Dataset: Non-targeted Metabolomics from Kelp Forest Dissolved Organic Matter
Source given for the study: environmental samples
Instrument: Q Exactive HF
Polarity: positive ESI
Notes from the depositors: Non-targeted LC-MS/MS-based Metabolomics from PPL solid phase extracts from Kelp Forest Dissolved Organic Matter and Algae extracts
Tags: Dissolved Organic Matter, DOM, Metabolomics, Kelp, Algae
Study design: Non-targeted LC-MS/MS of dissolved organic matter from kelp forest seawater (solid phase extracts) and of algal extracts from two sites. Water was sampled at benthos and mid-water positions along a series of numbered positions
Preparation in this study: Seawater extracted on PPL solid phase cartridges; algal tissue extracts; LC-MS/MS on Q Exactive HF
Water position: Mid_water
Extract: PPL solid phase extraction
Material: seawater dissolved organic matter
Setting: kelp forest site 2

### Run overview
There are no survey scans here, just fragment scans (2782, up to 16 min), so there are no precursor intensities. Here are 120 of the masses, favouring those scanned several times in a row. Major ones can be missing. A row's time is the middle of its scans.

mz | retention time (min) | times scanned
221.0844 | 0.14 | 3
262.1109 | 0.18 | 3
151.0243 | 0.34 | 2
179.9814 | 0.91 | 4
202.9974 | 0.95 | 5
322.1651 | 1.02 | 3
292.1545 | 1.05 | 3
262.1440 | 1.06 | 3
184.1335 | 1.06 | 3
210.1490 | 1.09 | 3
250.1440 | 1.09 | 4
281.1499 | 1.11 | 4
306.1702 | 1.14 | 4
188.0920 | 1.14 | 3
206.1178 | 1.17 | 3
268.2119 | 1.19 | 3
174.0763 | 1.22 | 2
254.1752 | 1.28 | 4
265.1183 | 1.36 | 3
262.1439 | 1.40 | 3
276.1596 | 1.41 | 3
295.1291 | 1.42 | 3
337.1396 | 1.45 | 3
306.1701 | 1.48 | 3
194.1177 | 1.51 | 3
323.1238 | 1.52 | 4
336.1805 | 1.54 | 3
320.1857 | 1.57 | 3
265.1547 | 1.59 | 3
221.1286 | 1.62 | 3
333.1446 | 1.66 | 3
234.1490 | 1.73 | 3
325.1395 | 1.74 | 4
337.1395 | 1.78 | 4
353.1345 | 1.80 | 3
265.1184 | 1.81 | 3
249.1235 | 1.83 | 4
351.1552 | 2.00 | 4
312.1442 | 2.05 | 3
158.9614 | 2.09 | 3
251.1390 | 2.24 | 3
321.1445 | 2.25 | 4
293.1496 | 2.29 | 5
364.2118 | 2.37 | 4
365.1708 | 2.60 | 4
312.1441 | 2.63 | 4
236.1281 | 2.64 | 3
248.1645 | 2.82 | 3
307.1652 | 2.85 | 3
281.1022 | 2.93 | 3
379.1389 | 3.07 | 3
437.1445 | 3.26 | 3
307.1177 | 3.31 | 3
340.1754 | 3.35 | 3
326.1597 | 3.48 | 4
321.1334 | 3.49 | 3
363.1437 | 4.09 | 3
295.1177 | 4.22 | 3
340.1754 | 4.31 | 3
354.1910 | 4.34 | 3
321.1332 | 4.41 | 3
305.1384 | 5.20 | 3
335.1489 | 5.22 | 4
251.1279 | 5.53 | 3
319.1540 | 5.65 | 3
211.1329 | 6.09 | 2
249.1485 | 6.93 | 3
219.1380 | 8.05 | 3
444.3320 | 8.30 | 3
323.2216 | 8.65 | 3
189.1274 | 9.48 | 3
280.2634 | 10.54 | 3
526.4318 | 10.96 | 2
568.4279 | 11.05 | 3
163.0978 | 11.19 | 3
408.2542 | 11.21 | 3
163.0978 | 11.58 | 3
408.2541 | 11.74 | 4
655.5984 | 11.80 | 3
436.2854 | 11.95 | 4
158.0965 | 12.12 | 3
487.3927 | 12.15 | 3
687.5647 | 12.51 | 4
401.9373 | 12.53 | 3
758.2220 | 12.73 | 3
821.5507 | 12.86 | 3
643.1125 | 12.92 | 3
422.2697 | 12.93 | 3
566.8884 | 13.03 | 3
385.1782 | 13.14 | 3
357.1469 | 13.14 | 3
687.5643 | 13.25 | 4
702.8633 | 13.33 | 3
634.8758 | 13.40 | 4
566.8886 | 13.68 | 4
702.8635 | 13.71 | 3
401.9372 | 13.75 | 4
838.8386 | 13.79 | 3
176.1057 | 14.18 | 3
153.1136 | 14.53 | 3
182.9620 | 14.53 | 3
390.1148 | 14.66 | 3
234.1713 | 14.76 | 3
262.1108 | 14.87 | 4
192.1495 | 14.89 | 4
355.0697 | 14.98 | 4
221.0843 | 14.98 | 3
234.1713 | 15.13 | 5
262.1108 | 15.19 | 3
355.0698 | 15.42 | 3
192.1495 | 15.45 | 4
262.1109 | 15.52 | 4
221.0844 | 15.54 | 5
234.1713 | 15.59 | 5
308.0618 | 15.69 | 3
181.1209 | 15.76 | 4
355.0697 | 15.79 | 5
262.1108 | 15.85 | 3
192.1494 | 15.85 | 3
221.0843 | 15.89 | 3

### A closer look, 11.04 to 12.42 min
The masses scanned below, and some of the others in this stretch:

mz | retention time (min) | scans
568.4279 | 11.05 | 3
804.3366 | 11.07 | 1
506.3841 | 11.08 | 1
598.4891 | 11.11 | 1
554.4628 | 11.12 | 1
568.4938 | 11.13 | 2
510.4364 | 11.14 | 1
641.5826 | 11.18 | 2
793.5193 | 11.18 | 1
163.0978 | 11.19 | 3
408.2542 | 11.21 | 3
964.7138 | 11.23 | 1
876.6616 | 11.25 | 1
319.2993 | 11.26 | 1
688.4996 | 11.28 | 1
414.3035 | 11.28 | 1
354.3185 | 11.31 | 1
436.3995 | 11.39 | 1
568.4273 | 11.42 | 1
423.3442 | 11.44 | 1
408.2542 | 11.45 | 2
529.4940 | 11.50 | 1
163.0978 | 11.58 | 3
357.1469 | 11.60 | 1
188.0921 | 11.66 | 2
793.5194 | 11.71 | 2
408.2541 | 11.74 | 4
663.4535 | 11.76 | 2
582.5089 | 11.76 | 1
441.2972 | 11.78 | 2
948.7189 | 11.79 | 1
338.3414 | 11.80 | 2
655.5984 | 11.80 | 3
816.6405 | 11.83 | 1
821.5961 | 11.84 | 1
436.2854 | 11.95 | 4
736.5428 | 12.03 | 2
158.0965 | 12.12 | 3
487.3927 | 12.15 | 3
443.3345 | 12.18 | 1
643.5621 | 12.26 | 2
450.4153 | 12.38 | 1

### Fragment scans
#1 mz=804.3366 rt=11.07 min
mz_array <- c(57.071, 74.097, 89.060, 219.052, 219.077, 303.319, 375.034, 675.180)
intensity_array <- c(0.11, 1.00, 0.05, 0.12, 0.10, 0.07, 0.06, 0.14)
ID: By mass alone: 89.060 C4H9O2+, 74.097 C4H12N+.

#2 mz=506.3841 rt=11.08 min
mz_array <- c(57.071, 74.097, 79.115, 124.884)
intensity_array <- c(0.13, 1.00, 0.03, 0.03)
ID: Composition C30H52NO5+; not identified further.
Possible structures for C30H48O5 [M+NH4]+ (probability): 14% Asiatic Acid, CC1CCC2(C(=O)O)CCC3(C)C(=CCC4C5(C)CC(O)C(O)C(C)(CO)C5CCC43C)C2C1C | 86% other
Annotated peaks: 57.071 C4H9+ | 74.097 C4H12N+

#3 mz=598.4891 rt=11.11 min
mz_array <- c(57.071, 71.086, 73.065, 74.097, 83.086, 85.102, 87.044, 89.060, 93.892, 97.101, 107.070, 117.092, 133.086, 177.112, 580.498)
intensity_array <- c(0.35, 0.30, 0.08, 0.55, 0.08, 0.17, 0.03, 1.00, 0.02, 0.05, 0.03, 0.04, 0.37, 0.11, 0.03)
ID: Composition C31H68NO9+; not identified further.
Annotated peaks: 57.071 C4H9+ | 71.086 C5H11+ | 73.065 C4H9O+ | 83.086 C6H11+ | 85.102 C6H13+ | 97.101 C7H13+ | 117.092 C6H13O2+

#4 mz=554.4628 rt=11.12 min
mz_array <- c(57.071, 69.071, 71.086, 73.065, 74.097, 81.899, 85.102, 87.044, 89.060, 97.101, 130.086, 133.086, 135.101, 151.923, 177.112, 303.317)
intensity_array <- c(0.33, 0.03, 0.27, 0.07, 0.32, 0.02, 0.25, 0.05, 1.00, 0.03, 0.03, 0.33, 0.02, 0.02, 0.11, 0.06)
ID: Composition C29H64NO8+; not identified further.
Annotated peaks: 57.071 C4H9+ | 71.086 C5H11+ | 73.065 C4H9O+ | 85.102 C6H13+ | 87.044 C4H7O2+

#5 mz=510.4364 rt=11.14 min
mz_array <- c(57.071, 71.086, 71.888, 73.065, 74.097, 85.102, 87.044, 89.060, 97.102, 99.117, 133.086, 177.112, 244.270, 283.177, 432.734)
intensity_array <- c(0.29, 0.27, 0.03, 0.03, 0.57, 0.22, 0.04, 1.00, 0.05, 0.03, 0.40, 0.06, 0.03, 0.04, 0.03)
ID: Composition C27H60NO7+; not identified further.
Annotated peaks: 57.071 C4H9+ | 71.086 C5H11+ | 85.102 C6H13+ | 97.102 C7H13+

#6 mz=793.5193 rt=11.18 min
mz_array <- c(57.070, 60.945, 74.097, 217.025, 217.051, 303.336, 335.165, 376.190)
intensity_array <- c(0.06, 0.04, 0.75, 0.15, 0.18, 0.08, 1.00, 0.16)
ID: By mass alone: 74.097 C4H12N+, 57.070 C4H9+.

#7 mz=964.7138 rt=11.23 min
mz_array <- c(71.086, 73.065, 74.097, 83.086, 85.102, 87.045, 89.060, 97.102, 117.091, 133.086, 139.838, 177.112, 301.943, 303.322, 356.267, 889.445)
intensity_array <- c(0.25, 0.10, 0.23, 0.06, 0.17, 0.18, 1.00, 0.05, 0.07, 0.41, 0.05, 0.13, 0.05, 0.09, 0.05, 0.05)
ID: Composition C48H102NO17+; not identified further.
Annotated peaks: 71.086 C5H11+ | 73.065 C4H9O+ | 83.086 C6H11+ | 85.102 C6H13+ | 87.045 C4H7O2+ | 89.060 C4H9O2+ | 97.102 C7H13+ | 117.091 C6H13O2+ | 133.086 C6H13O3+ | 177.112 C8H17O4+

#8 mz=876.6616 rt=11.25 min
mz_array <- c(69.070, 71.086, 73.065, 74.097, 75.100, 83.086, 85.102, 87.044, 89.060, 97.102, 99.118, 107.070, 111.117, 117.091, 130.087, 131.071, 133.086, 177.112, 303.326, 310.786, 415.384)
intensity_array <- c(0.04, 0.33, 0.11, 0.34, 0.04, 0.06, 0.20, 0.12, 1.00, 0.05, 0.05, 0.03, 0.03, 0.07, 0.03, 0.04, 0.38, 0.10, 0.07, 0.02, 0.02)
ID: Composition C44H94NO15+; not identified further. Likely class: Organooxygen compounds.
Annotated peaks: 69.070 C5H9+ | 71.086 C5H11+ | 73.065 C4H9O+ | 83.086 C6H11+ | 85.102 C6H13+ | 87.044 C4H7O2+ | 89.060 C4H9O2+ | 97.102 C7H13+ | 99.118 C7H15+ | 117.091 C6H13O2+ | 133.086 C6H13O3+

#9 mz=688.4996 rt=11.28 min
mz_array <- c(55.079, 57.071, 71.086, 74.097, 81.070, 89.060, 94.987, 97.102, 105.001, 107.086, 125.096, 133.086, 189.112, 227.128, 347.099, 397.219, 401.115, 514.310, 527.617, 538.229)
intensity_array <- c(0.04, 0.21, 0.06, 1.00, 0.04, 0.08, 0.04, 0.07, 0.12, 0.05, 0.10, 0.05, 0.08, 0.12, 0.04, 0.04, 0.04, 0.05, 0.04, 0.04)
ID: By mass alone: 133.086 C6H13O3+, 125.096 C8H13O+, 97.102 C7H13+, 89.060 C4H9O2+, 74.097 C4H12N+, 71.086 C5H11+.

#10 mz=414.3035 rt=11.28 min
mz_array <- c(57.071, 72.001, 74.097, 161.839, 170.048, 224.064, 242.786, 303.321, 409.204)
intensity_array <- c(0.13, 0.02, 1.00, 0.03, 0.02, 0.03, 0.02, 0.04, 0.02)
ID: Tentative formulas, best first: C23H44NO3S+ 0.55. The first would be C23H43NO3S as [M+H]+. If C23H44NO3S+: fragments: 74.097 C4H12N+, 57.071 C4H9+.

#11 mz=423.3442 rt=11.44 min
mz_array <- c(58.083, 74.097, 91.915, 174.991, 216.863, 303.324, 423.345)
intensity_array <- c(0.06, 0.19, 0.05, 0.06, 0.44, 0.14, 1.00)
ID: Composition C24H48NaO4+; not identified further. This ion alone may not settle the call.

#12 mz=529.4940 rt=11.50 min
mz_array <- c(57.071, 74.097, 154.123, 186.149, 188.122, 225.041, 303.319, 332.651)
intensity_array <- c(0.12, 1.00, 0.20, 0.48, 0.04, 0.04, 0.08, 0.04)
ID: By mass alone: 154.123 C9H16NO+, 74.097 C4H12N+.

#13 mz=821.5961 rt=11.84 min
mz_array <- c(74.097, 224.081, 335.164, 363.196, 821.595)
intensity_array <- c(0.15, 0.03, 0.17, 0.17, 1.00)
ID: Composition C42H86NaO13+; not identified further. This ion alone may not settle the call.

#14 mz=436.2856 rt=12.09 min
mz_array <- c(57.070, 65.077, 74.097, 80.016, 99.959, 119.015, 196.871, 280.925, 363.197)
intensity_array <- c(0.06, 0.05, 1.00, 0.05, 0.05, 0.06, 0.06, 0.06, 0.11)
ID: By mass alone: 74.097 C4H12N+, 57.070 C4H9+. Tentative formulas, best first: C28H38NO3+ 0.23.

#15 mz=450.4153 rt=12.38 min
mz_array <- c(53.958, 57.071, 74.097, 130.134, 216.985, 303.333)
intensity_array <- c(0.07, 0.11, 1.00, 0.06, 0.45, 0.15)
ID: By mass alone: 130.134 C6H16N3+, 74.097 C4H12N+.

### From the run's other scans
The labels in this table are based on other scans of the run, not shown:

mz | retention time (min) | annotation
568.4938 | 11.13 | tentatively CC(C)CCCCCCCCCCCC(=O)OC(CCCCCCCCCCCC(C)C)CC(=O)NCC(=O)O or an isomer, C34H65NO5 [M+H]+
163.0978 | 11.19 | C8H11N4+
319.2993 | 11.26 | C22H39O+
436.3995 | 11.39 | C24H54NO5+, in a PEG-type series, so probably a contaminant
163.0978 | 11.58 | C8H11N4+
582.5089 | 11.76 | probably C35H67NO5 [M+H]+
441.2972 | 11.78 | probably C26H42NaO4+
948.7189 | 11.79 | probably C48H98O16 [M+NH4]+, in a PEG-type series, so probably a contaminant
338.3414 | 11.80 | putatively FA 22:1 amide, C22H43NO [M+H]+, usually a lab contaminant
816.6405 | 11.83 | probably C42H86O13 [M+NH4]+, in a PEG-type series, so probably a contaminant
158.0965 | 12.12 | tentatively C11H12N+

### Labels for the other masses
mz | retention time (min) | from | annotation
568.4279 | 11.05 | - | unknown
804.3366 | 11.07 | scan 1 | unknown
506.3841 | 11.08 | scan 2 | C30H52NO5+
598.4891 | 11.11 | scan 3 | C31H68NO9+
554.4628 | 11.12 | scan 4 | C29H64NO8+
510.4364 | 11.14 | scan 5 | C27H60NO7+
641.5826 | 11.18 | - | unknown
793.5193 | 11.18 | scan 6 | unknown
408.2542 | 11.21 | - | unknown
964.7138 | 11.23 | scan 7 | C48H102NO17+
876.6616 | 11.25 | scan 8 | C44H94NO15+, in a PEG-type series, so probably a contaminant
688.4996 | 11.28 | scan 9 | unknown
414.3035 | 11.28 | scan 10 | unknown
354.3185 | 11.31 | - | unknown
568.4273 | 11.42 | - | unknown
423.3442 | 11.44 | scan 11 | probably C24H48NaO4+
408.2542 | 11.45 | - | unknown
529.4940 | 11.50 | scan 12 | unknown
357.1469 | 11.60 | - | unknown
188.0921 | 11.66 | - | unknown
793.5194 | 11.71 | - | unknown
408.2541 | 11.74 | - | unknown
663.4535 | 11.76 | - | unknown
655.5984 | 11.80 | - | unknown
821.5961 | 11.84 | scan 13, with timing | probably [M+Na]+ of the molecule that gives 816.6405 (C42H86O13), in a PEG-type series, so probably a contaminant
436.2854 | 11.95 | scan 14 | unknown
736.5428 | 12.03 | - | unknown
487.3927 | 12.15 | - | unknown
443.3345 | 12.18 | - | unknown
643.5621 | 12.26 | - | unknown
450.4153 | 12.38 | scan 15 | unknown

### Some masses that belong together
- At 11.83 min, 2 masses probably come from one molecule, C42H86O13, in a PEG-type series, so probably a contaminant: 816.6405 [M+NH4]+ and 821.5961 [M+Na]+.